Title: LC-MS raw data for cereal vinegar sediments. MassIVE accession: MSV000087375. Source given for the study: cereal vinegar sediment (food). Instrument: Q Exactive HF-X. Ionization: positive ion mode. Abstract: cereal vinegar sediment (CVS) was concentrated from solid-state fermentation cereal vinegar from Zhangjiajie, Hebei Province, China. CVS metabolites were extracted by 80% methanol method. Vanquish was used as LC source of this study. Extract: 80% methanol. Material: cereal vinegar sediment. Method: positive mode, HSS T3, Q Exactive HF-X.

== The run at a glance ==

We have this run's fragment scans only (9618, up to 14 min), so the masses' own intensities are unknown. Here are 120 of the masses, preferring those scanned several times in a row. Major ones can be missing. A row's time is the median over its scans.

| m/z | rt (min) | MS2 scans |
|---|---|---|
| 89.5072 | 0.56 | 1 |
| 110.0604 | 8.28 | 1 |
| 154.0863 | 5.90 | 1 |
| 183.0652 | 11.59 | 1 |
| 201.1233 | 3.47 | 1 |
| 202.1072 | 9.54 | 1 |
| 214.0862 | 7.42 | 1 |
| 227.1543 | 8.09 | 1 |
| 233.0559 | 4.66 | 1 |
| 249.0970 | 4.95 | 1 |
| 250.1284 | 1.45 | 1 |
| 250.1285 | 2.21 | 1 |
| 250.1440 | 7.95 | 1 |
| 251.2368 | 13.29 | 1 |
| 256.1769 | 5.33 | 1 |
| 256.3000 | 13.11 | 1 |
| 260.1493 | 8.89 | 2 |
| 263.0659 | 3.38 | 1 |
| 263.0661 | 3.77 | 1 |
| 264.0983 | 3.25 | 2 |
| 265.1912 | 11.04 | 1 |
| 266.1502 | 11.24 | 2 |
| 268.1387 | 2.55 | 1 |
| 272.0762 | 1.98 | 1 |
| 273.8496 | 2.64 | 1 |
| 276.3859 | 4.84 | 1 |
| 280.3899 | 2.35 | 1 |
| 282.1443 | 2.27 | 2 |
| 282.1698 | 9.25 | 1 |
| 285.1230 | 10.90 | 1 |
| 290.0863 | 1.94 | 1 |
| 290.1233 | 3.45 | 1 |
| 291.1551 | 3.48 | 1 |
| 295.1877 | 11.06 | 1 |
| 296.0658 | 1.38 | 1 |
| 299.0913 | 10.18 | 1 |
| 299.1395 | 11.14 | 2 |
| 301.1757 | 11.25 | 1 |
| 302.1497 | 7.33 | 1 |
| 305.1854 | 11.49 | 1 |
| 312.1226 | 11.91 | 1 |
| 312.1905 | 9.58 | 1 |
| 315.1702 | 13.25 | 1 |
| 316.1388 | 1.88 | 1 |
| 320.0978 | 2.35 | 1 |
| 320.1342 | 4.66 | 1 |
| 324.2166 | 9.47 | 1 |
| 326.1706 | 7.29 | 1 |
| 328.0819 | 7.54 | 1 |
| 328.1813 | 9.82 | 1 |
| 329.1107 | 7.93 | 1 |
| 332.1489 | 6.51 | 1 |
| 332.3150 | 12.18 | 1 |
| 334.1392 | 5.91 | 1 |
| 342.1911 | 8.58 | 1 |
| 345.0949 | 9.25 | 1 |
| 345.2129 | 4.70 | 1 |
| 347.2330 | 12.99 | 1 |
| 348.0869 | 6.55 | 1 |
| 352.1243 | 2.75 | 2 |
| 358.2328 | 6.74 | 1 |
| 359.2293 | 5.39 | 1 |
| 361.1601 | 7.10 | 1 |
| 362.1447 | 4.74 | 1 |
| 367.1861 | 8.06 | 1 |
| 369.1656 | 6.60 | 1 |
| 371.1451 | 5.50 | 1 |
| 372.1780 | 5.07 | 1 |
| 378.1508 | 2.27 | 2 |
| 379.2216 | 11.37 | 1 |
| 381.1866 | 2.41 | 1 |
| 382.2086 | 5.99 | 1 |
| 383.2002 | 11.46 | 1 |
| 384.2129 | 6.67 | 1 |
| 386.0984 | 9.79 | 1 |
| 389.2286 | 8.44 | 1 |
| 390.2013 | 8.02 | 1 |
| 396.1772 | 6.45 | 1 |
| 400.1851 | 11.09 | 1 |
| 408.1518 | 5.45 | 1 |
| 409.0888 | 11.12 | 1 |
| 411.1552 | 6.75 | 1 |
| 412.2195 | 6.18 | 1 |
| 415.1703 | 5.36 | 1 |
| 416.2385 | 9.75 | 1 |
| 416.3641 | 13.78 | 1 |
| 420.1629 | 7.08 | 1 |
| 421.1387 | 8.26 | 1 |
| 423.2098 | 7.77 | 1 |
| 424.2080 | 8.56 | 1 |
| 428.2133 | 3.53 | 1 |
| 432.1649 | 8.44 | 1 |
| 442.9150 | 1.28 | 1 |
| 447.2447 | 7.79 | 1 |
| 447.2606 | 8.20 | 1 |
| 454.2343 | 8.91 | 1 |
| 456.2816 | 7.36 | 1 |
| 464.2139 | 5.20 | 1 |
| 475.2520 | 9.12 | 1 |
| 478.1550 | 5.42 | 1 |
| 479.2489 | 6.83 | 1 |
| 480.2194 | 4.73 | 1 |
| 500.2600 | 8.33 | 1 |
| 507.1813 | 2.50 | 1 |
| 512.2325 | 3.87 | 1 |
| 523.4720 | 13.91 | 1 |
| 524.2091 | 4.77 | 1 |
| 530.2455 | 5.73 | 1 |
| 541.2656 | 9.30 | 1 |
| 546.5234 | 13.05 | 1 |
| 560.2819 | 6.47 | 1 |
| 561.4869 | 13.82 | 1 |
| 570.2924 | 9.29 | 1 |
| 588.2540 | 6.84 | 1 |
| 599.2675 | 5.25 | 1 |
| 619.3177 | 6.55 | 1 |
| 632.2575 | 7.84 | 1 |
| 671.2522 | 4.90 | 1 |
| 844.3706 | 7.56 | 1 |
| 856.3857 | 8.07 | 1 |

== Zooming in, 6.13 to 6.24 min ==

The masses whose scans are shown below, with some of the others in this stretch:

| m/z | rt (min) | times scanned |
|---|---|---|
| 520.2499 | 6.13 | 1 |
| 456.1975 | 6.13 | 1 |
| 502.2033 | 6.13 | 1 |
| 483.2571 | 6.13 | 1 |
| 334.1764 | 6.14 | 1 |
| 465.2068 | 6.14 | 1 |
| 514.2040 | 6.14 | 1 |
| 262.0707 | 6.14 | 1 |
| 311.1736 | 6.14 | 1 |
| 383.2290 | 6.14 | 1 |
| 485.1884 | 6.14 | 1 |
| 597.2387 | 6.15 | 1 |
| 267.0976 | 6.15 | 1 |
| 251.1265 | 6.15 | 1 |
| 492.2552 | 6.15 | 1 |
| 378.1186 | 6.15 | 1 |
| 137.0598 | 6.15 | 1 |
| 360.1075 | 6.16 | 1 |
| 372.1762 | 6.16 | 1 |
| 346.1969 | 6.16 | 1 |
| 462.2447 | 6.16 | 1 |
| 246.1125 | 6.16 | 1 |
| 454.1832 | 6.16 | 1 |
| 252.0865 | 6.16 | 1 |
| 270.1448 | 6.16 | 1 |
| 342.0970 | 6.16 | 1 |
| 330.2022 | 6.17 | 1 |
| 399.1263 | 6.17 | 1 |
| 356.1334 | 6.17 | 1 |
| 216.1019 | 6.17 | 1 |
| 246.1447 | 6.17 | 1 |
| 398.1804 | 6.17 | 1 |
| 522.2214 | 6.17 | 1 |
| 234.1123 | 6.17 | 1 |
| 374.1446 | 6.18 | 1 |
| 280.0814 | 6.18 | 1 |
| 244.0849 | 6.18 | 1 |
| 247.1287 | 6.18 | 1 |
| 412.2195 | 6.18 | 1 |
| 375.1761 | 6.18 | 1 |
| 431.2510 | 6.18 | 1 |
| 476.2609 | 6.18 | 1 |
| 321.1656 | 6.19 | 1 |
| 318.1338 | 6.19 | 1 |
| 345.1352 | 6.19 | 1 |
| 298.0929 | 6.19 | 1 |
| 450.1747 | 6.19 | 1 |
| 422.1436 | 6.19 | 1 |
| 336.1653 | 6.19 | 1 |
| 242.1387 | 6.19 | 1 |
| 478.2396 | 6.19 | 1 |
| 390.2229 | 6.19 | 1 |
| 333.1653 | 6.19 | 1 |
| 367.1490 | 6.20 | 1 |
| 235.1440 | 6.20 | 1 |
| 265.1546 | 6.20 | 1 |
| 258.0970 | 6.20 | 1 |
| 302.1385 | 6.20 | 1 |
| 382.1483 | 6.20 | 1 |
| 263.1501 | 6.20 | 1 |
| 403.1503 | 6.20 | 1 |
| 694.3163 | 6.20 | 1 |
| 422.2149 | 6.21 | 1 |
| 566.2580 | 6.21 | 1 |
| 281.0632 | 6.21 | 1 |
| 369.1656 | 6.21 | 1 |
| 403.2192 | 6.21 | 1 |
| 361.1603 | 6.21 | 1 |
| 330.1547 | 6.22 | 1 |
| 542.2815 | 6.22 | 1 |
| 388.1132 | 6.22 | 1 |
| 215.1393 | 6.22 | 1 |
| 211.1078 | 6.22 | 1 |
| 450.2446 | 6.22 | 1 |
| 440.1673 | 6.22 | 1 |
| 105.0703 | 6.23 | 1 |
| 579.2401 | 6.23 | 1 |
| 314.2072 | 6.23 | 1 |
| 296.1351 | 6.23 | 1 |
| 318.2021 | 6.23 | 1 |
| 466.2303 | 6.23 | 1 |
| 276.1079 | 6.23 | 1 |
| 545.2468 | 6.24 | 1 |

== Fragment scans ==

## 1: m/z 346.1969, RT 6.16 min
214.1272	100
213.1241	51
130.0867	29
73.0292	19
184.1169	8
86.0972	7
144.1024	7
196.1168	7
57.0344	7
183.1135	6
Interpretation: By mass alone: 144.1024 C7H14NO2+, 130.0867 C6H12NO2+, 86.0972 C5H12N+, 73.0292 C3H5O2+, 57.0344 C3H5O+.

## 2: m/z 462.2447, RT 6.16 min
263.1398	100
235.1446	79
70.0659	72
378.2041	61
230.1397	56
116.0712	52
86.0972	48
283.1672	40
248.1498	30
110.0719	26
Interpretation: Best ion formula, uncertain: C20H36N3O9+. Estimated probability 0.88.
Annotated peaks: m/z 70.0659 C4H8N+ | m/z 86.0972 C5H12N+ | m/z 110.0719 C5H8N3+ | m/z 116.0712 C5H10NO2+ | m/z 230.1397 C11H20NO4+ | m/z 235.1446 C13H19N2O2+ | m/z 248.1498 C11H22NO5+ | m/z 283.1672 C14H23N2O4+ | m/z 378.2041 C19H28N3O5+

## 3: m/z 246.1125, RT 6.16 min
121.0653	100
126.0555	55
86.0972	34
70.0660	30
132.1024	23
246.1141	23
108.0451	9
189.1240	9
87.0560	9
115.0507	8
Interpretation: Composition C14H16NO3+; not identified further. Estimated probability 0.91.
Annotated peaks: m/z 70.0660 C4H8N+ | m/z 108.0451 C6H6NO+ | m/z 121.0653 C8H9O+ | m/z 126.0555 C6H8NO2+ | m/z 246.1141 C14H16NO3+ precursor

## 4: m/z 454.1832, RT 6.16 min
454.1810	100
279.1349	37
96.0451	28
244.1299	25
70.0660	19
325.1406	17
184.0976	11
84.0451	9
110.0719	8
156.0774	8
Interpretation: By mass alone: 156.0774 C6H10N3O2+, 110.0719 C5H8N3+, 96.0451 C5H6NO+, 84.0451 C4H6NO+, 70.0660 C4H8N+. Commonly read as 110.0719 (histidine immonium), 84.0451 (glutamate or glutamine fragment), 70.0660 (proline immonium), though other structures fit.

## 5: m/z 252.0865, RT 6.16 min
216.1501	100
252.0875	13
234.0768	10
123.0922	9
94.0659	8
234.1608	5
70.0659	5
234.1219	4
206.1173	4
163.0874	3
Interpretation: Composition C12H14NO5+; not identified further. This ion alone may not settle the call. Some main peaks are unassigned, so the spectrum may be mixed.

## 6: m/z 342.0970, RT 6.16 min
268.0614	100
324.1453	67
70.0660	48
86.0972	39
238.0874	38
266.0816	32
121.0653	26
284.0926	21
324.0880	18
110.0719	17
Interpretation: Likely formula C18H15NO6 ([M+H]+, ion C18H16NO6+). Estimated probability 0.83.
Annotated peaks: m/z 70.0660 C4H8N+ | m/z 121.0653 C8H9O+ | m/z 238.0874 C15H12NO2+ | m/z 266.0816 C16H12NO3+ (loss of C2H4O3) | m/z 268.0614 C15H10NO4+ (loss of C3H6O2) | m/z 284.0926 C16H14NO4+ (loss of C2H2O2) | m/z 324.0880 C18H14NO5+ (loss of H2O)

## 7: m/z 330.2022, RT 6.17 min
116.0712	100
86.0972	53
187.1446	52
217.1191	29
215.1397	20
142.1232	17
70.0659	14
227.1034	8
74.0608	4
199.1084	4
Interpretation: [M+H]+ of C15H27N3O5; a weak lead is Ile-Thr-Pro, CCC(C)C(N)C(=O)NC(C(=O)N1CCCC1C(=O)O)C(C)O or something close to it. Estimated probability 0.53.
Annotated peaks: m/z 70.0659 C4H8N+ | m/z 74.0608 C3H8NO+ | m/z 86.0972 C5H12N+ | m/z 116.0712 C5H10NO2+ | m/z 142.1232 C8H16NO+ | m/z 187.1446 C9H19N2O2+ | m/z 215.1397 C10H19N2O3+ | m/z 217.1191 C9H17N2O4+ | m/z 227.1034 C10H15N2O4+
Structure candidates for C15H27N3O5 [M+H]+, most likely first: Ile-Thr-Pro, CCC(C)C(N)C(=O)NC(C(=O)N1CCCC1C(=O)O)C(C)O 0.25 | Leu-Thr-Pro, CC(C)CC(N)C(=O)NC(C(=O)N1CCCC1C(=O)O)C(C)O 0.13 | none of these 0.62

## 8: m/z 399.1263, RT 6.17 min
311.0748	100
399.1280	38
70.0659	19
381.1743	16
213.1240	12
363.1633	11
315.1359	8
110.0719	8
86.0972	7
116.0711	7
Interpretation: By mass alone: 116.0711 C5H10NO2+, 110.0719 C5H8N3+, 86.0972 C5H12N+, 70.0659 C4H8N+. Commonly read as 70.0659 (proline immonium), though other structures fit.

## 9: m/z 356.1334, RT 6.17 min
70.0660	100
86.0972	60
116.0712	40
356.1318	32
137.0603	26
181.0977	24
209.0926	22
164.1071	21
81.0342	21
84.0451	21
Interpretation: Best ion formula, uncertain: C16H22NO8+. This ion alone may not settle the call. Estimated probability 0.80.
Annotated peaks: m/z 70.0660 C4H8N+ | m/z 81.0342 C5H5O+ | m/z 84.0451 C4H6NO+ | m/z 86.0972 C5H12N+ | m/z 116.0712 C5H10NO2+ | m/z 137.0603 C8H9O2+ | m/z 164.1071 C10H14NO+ | m/z 356.1318 C16H22NO8+ precursor

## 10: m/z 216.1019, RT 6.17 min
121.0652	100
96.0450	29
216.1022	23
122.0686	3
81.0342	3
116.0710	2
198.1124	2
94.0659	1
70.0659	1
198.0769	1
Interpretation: Composition C13H14NO2+; not identified further. Estimated probability 0.91.
Annotated peaks: m/z 96.0450 C5H6NO+ | m/z 121.0652 C8H9O+ (loss of C5H5NO) | m/z 216.1022 C13H14NO2+ precursor

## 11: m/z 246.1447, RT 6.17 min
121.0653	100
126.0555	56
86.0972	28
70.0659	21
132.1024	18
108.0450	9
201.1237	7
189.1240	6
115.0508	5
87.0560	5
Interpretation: Likely formula C10H19N3O4 ([M+H]+, ion C10H20N3O4+). Estimated probability 0.97.
Annotated peaks: m/z 70.0659 C4H8N+ | m/z 86.0972 C5H12N+ | m/z 87.0560 C3H7N2O+ | m/z 108.0450 C6H6NO+ | m/z 115.0508 C4H7N2O2+ | m/z 121.0653 C8H9O+ | m/z 126.0555 C6H8NO2+ | m/z 132.1024 C6H14NO2+ | m/z 189.1240 C8H17N2O3+ (loss of C2H3NO) | m/z 201.1237 C9H17N2O3+ (loss of CH3NO)

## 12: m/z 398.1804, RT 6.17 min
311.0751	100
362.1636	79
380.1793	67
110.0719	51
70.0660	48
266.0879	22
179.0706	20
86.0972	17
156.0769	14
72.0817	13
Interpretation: By mass alone: 156.0769 C6H10N3O2+, 110.0719 C5H8N3+, 86.0972 C5H12N+, 72.0817 C4H10N+, 70.0660 C4H8N+. Commonly read as 110.0719 (histidine immonium), 86.0972 (leucine or isoleucine immonium), 70.0660 (proline immonium), though other structures fit.

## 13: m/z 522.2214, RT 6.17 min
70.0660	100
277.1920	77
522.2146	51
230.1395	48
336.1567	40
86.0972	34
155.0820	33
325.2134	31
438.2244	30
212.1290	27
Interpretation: By mass alone: 155.0820 C7H11N2O2+, 86.0972 C5H12N+, 70.0660 C4H8N+. Commonly read as 86.0972 (leucine or isoleucine immonium), 70.0660 (proline immonium), though other structures fit.

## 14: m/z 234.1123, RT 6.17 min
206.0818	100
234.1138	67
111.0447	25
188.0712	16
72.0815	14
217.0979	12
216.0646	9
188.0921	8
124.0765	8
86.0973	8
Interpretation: Composition C13H16NO3+; not identified further. Estimated probability 1.00.
Annotated peaks: m/z 72.0815 C4H10N+ | m/z 86.0973 C5H12N+ | m/z 111.0447 C6H7O2+ | m/z 124.0765 C7H10NO+ | m/z 188.0712 C11H10NO2+ (loss of C2H6O) | m/z 206.0818 C11H12NO3+ (loss of C2H4) | m/z 234.1138 C13H16NO3+ precursor

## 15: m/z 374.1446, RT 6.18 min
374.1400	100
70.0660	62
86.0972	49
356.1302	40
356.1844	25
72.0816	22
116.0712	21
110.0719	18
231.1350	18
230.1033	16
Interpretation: By mass alone: 116.0712 C5H10NO2+, 110.0719 C5H8N3+, 86.0972 C5H12N+, 72.0816 C4H10N+, 70.0660 C4H8N+. Commonly read as 110.0719 (histidine immonium), 86.0972 (leucine or isoleucine immonium), 70.0660 (proline immonium), though other structures fit.

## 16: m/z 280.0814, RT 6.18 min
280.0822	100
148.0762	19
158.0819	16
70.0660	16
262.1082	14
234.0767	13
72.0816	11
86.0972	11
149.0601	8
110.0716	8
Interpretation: Composition C13H14NO6+; not identified further. This ion alone may not settle the call. Estimated probability 0.94.
Annotated peaks: m/z 70.0660 C4H8N+ | m/z 148.0762 C9H10NO+ | m/z 149.0601 C9H9O2+ | m/z 234.0767 C12H12NO4+ (loss of CH2O2) | m/z 280.0822 C13H14NO6+ precursor

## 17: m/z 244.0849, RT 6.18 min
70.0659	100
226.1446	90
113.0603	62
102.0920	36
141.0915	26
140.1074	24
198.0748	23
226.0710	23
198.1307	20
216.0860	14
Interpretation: By mass alone: 141.0915 C8H13O2+, 140.1074 C8H14NO+, 113.0603 C6H9O2+, 102.0920 C5H12NO+, 70.0659 C4H8N+. Commonly read as 70.0659 (proline immonium), though other structures fit.

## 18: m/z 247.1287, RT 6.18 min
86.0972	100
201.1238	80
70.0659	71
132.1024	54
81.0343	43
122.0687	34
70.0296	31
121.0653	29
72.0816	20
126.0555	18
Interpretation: Composition C10H19N2O5+; not identified further. Estimated probability 1.00.
Annotated peaks: m/z 70.0296 C3H4NO+ | m/z 70.0659 C4H8N+ | m/z 72.0816 C4H10N+ | m/z 81.0343 C5H5O+ | m/z 86.0972 C5H12N+ | m/z 121.0653 C8H9O+ | m/z 126.0555 C6H8NO2+ | m/z 132.1024 C6H14NO2+ | m/z 201.1238 C9H17N2O3+ (loss of CH2O2)

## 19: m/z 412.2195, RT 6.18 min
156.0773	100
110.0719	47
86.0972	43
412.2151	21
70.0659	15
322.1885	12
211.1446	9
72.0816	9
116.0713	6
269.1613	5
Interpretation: Likely formula C18H29N5O6 ([M+H]+, ion C18H30N5O6+). Estimated probability 0.72.
Annotated peaks: m/z 70.0659 C4H8N+ | m/z 72.0816 C4H10N+ | m/z 86.0972 C5H12N+ | m/z 110.0719 C5H8N3+ | m/z 116.0713 C5H10NO2+ | m/z 156.0773 C6H10N3O2+ | m/z 211.1446 C11H19N2O2+ | m/z 269.1613 C12H21N4O3+ | m/z 322.1885 C15H24N5O3+ (loss of C3H6O3)

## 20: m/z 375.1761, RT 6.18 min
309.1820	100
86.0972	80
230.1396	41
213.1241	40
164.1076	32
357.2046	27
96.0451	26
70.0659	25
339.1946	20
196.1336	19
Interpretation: Best ion formula, uncertain: C16H27N2O8+. This ion alone may not settle the call. Estimated probability 0.74.
Annotated peaks: m/z 70.0659 C4H8N+ | m/z 86.0972 C5H12N+ | m/z 96.0451 C5H6NO+ | m/z 164.1076 C10H14NO+ | m/z 196.1336 C11H18NO2+ | m/z 213.1241 C10H17N2O3+ | m/z 230.1396 C11H20NO4+

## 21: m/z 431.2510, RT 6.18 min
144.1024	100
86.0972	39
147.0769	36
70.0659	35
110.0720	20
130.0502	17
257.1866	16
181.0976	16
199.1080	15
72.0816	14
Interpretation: Best ion formula, uncertain: C19H35N4O7+. This ion alone may not settle the call. Estimated probability 0.82.
Annotated peaks: m/z 70.0659 C4H8N+ | m/z 72.0816 C4H10N+ | m/z 86.0972 C5H12N+ | m/z 110.0720 C5H8N3+ | m/z 130.0502 C5H8NO3+ | m/z 144.1024 C7H14NO2+ | m/z 147.0769 C5H11N2O3+ | m/z 181.0976 C9H13N2O2+ | m/z 199.1080 C9H15N2O3+ | m/z 257.1866 C13H25N2O3+

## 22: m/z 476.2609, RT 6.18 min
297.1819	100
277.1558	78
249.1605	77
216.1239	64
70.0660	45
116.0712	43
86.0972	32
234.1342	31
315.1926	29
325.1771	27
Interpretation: Likely formula C21H37N3O9 ([M+H]+, ion C21H38N3O9+). A better scan would help confirm this. Estimated probability 0.76.
Annotated peaks: m/z 70.0660 C4H8N+ | m/z 86.0972 C5H12N+ | m/z 116.0712 C5H10NO2+ | m/z 216.1239 C10H18NO4+ | m/z 234.1342 C10H20NO5+ | m/z 249.1605 C14H21N2O2+ | m/z 297.1819 C15H25N2O4+ | m/z 315.1926 C15H27N2O5+ | m/z 325.1771 C16H25N2O5+

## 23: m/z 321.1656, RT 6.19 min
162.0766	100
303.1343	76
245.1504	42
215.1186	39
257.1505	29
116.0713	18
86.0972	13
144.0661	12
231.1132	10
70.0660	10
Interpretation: Likely formula C13H24N2O7 ([M+H]+, ion C13H25N2O7+). Estimated probability 0.98.
Annotated peaks: m/z 70.0660 C4H8N+ | m/z 86.0972 C5H12N+ | m/z 116.0713 C5H10NO2+ | m/z 144.0661 C6H10NO3+ | m/z 162.0766 C6H12NO4+ | m/z 231.1132 C13H15N2O2+ | m/z 245.1504 C11H21N2O4+ (loss of C2H4O3) | m/z 257.1505 C12H21N2O4+ (loss of CH2O2 + H2O)

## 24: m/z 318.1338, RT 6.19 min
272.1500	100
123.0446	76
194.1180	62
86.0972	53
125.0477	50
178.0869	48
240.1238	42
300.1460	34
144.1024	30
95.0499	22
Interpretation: Best ion formula, uncertain: C17H20NO5+. The call may need more than this one scan. Estimated probability 0.73.
Annotated peaks: m/z 86.0972 C5H12N+ | m/z 95.0499 C6H7O+ | m/z 123.0446 C7H7O2+ | m/z 125.0477 C6H7NO2+• | m/z 144.1024 C7H14NO2+ | m/z 178.0869 C10H12NO2+ | m/z 194.1180 C11H16NO2+
Structure candidates for C17H19NO5 [M+H]+, most likely first: CC(C)C(NC(=O)C=CC=Cc1ccc2c(c1)OCO2)C(=O)O 0.14 | CC(CCNC(=O)C=CC=Cc1ccc2c(c1)OCO2)C(=O)O (in silico) 0.04 | none of these 0.82

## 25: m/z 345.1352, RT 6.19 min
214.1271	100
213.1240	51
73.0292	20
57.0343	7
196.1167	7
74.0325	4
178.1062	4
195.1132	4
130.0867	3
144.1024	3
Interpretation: By mass alone: 73.0292 C3H5O2+, 57.0343 C3H5O+.

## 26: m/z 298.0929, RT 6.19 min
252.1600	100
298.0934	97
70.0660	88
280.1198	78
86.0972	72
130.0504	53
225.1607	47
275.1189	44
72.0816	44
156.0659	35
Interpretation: By mass alone: 130.0504 C5H8NO3+, 86.0972 C5H12N+, 72.0816 C4H10N+, 70.0660 C4H8N+. Commonly read as 86.0972 (leucine or isoleucine immonium), 70.0660 (proline immonium), though other structures fit.

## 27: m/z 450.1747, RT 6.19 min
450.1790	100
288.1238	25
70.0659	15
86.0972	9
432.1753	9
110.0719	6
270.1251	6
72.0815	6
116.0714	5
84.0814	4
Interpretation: Elutes with scan 19, and the two masses fit one molecule, C18H29N5O6, as [M+H]+ there and [M+K]+ here. That would make the ion C18H29KN5O6+.
Annotated peaks: m/z 70.0659 C4H8N+ | m/z 72.0815 C4H10N+ | m/z 84.0814 C5H10N+ | m/z 86.0972 C5H12N+ | m/z 110.0719 C5H8N3+ | m/z 116.0714 C5H10NO2+ | m/z 270.1251 C15H16N3O2+ | m/z 288.1238 C12H19KN5O+ | m/z 450.1790 C18H29KN5O6+ precursor

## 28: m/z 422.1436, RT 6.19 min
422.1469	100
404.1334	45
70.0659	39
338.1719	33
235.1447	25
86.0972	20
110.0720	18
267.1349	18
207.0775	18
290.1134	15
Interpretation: By mass alone: 110.0720 C5H8N3+, 86.0972 C5H12N+, 70.0659 C4H8N+. Commonly read as 110.0720 (histidine immonium), 86.0972 (leucine or isoleucine immonium), 70.0659 (proline immonium), though other structures fit.

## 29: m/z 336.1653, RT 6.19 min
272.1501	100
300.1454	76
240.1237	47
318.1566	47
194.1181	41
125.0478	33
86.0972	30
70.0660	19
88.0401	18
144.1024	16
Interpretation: Likely formula C14H25NO8 ([M+H]+, ion C14H26NO8+). Estimated probability 0.99. Likely class: Carboxylic acids and derivatives.
Annotated peaks: m/z 70.0660 C4H8N+ | m/z 86.0972 C5H12N+ | m/z 88.0401 C3H6NO2+ | m/z 125.0478 C6H7NO2+• | m/z 144.1024 C7H14NO2+ | m/z 194.1181 C11H16NO2+ | m/z 240.1237 C12H18NO4+ | m/z 272.1501 C13H22NO5+ (loss of CH2O2 + H2O) | m/z 300.1454 C14H22NO6+ (loss of 2 H2O) | m/z 318.1566 C14H24NO7+ (loss of H2O)

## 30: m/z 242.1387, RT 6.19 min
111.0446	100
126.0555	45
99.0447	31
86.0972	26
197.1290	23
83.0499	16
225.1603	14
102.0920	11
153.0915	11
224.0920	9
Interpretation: Likely formula C12H19NO4 ([M+H]+, ion C12H20NO4+). Estimated probability 1.00.
Annotated peaks: m/z 83.0499 C5H7O+ | m/z 86.0972 C5H12N+ | m/z 99.0447 C5H7O2+ | m/z 102.0920 C5H12NO+ | m/z 111.0446 C6H7O2+ | m/z 126.0555 C6H8NO2+ | m/z 153.0915 C9H13O2+ (loss of C3H7NO2)

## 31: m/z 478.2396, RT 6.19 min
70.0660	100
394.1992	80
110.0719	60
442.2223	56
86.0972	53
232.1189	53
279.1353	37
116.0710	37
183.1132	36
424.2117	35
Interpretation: By mass alone: 116.0710 C5H10NO2+, 110.0719 C5H8N3+, 86.0972 C5H12N+, 70.0660 C4H8N+. Commonly read as 110.0719 (histidine immonium), 86.0972 (leucine or isoleucine immonium), 70.0660 (proline immonium), though other structures fit.

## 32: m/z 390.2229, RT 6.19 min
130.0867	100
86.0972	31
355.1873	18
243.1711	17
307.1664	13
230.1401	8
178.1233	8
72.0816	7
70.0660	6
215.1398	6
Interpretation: Composition C17H32N3O7+; not identified further. Estimated probability 0.97.
Annotated peaks: m/z 70.0660 C4H8N+ | m/z 72.0816 C4H10N+ | m/z 86.0972 C5H12N+ | m/z 130.0867 C6H12NO2+ | m/z 178.1233 C11H16NO+ | m/z 215.1398 C10H19N2O3+ | m/z 230.1401 C11H20NO4+ | m/z 243.1711 C12H23N2O3+ | m/z 307.1664 C16H23N2O4+ | m/z 355.1873 C17H27N2O6+ (loss of H2O + NH3)

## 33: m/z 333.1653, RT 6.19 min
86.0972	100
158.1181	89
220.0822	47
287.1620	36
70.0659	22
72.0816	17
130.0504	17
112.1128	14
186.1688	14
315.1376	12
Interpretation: Likely formula C14H24N2O7 ([M+H]+, ion C14H25N2O7+). Estimated probability 0.84.
Annotated peaks: m/z 70.0659 C4H8N+ | m/z 72.0816 C4H10N+ | m/z 86.0972 C5H12N+ | m/z 112.1128 C7H14N+ | m/z 130.0504 C5H8NO3+ | m/z 158.1181 C8H16NO2+ | m/z 220.0822 C8H14NO6+ | m/z 287.1620 C13H23N2O5+ (loss of CH2O2)

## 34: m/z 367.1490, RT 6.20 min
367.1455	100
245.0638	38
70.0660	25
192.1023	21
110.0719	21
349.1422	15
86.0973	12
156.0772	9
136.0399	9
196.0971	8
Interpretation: By mass alone: 156.0772 C6H10N3O2+, 110.0719 C5H8N3+, 86.0973 C5H12N+, 70.0660 C4H8N+. Commonly read as 110.0719 (histidine immonium), 86.0973 (leucine or isoleucine immonium), 70.0660 (proline immonium), though other structures fit.

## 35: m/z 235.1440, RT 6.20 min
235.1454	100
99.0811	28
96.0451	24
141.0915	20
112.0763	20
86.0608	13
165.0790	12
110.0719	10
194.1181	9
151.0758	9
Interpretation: By mass alone: 141.0915 C8H13O2+, 112.0763 C6H10NO+, 99.0811 C6H11O+, 96.0451 C5H6NO+, 86.0608 C4H8NO+. Formula candidates: C13H19N2O2+, score 0.47.

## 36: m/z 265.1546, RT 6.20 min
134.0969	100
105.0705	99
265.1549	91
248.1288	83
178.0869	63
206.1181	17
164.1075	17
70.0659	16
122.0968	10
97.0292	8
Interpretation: Composition C14H21N2O3+; not identified further. Estimated probability 0.98.
Annotated peaks: m/z 70.0659 C4H8N+ | m/z 97.0292 C5H5O2+ | m/z 105.0705 C8H9+ | m/z 122.0968 C8H12N+ | m/z 134.0969 C9H12N+ | m/z 164.1075 C10H14NO+ | m/z 178.0869 C10H12NO2+ (loss of C4H9NO) | m/z 206.1181 C12H16NO2+ (loss of C2H5NO) | m/z 248.1288 C14H18NO3+ (loss of NH3) | m/z 265.1549 C14H21N2O3+ precursor

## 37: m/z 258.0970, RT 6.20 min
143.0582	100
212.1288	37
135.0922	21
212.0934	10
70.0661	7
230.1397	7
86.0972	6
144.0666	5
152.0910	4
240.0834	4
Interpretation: Best ion formula, uncertain: C11H16NO6+. Estimated probability 0.85.
Annotated peaks: m/z 70.0661 C4H8N+ | m/z 86.0972 C5H12N+ | m/z 144.0666 C6H10NO3+ | m/z 212.0934 C10H14NO4+ (loss of CH2O2)

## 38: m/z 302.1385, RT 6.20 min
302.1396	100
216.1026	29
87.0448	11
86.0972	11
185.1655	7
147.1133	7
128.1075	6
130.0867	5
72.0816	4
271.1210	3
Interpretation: Best ion formula, uncertain: C17H20NO4+. Estimated probability 0.72.
Annotated peaks: m/z 72.0816 C4H10N+ | m/z 86.0972 C5H12N+ | m/z 87.0448 C4H7O2+ | m/z 128.1075 C7H14NO+ | m/z 130.0867 C6H12NO2+ | m/z 216.1026 C13H14NO2+ (loss of C4H6O2) | m/z 271.1210 C16H17NO3+• | m/z 302.1396 C17H20NO4+ precursor

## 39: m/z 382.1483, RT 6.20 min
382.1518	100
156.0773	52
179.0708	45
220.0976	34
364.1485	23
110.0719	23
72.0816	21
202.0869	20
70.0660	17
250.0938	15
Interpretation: Neutral losses: C6H10O5 to 220.0976, C6H12O6 to 202.0869, C8H13NO5 to 179.0708. By mass alone: 156.0773 C6H10N3O2+, 110.0719 C5H8N3+, 72.0816 C4H10N+, 70.0660 C4H8N+. Commonly read as 110.0719 (histidine immonium), 70.0660 (proline immonium), though other structures fit.

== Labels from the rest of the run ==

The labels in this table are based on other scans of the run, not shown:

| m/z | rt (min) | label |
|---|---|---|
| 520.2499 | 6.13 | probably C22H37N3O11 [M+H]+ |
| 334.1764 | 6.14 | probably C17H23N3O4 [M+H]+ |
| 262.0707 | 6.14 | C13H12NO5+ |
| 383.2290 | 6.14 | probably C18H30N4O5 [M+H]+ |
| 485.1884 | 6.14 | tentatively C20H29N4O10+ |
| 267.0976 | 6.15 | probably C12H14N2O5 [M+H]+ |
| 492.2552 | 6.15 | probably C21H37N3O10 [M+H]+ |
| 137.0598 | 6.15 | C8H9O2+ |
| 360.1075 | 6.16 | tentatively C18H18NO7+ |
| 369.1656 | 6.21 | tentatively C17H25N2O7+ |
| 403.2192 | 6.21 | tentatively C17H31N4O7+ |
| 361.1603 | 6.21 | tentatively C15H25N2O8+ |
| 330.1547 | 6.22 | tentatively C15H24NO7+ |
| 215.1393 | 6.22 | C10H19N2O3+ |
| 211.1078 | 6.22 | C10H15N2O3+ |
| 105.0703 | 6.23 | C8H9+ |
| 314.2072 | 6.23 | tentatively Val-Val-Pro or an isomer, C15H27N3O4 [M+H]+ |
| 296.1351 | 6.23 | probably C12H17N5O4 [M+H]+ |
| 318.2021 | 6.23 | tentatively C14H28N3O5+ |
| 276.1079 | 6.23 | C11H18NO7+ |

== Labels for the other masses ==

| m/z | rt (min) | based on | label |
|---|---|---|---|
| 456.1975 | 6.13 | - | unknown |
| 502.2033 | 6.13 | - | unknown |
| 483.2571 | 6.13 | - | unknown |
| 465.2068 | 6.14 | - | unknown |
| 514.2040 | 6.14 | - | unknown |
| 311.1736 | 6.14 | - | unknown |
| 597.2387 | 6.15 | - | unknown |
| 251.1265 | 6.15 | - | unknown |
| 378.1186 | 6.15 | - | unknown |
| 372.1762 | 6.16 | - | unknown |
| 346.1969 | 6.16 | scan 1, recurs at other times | unknown (perhaps background, or a peak's tail) |
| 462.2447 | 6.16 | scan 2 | tentatively C20H36N3O9+ |
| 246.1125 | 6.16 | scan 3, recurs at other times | C14H16NO3+ (perhaps background, or a peak's tail) |
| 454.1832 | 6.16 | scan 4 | unknown |
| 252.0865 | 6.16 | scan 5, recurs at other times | probably C12H14NO5+ (the spectrum may be mixed) (perhaps background, or a peak's tail) |
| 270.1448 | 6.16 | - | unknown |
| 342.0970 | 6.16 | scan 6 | probably C18H15NO6 [M+H]+ |
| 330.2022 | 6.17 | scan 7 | tentatively Ile-Thr-Pro or an isomer, C15H27N3O5 [M+H]+ |
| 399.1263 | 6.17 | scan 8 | unknown |
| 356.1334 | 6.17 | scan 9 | tentatively C16H22NO8+ |
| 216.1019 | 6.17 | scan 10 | C13H14NO2+ |
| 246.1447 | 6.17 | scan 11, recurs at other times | probably C10H19N3O4 [M+H]+ (perhaps background, or a peak's tail) |
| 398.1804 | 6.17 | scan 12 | unknown |
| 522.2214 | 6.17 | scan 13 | unknown |
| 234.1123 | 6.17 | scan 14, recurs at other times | C13H16NO3+ (perhaps background, or a peak's tail) |
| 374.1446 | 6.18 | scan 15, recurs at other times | unknown (perhaps background, or a peak's tail) |
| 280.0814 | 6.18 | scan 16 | probably C13H14NO6+ |
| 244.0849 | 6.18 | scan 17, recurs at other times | unknown (perhaps background, or a peak's tail) |
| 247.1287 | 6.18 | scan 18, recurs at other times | C10H19N2O5+ (perhaps background, or a peak's tail) |
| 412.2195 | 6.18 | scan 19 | probably C18H29N5O6 [M+H]+ |
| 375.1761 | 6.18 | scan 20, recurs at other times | tentatively C16H27N2O8+ (perhaps background, or a peak's tail) |
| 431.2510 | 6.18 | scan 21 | tentatively C19H35N4O7+ |
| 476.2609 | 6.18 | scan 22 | probably C21H37N3O9 [M+H]+ |
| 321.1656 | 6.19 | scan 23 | probably C13H24N2O7 [M+H]+ |
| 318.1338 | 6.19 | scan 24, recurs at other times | tentatively C17H20NO5+ (perhaps background, or a peak's tail) |
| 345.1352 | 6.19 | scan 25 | unknown |
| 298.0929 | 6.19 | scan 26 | unknown |
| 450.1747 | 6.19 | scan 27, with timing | probably [M+K]+ of the molecule that gives 412.2195 (C18H29N5O6) |
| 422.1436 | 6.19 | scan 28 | unknown |
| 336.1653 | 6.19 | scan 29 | probably C14H25NO8 [M+H]+ |
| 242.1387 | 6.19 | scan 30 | probably C12H19NO4 [M+H]+ |
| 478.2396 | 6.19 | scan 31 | unknown |
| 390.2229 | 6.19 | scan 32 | C17H32N3O7+ |
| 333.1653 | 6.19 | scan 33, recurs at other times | probably C14H24N2O7 [M+H]+ (perhaps background, or a peak's tail) |
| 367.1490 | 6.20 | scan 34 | unknown |
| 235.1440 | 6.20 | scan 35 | unknown |
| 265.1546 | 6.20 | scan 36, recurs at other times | C14H21N2O3+ (perhaps background, or a peak's tail) |
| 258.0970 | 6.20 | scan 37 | tentatively C11H16NO6+ |
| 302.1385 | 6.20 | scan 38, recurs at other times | tentatively C17H20NO4+ (perhaps background, or a peak's tail) |
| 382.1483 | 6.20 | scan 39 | unknown |
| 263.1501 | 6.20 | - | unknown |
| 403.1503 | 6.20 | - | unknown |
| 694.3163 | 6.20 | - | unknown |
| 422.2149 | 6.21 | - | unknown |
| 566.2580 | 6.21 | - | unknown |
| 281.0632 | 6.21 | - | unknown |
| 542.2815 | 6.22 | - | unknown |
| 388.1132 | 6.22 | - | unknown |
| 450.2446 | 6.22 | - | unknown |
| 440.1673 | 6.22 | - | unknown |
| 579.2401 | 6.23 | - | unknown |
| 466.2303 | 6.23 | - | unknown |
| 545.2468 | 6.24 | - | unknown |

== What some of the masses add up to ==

- At 6.18 min, 2 masses probably come from one molecule, C18H29N5O6: 412.2195 [M+H]+ and 450.1747 [M+K]+.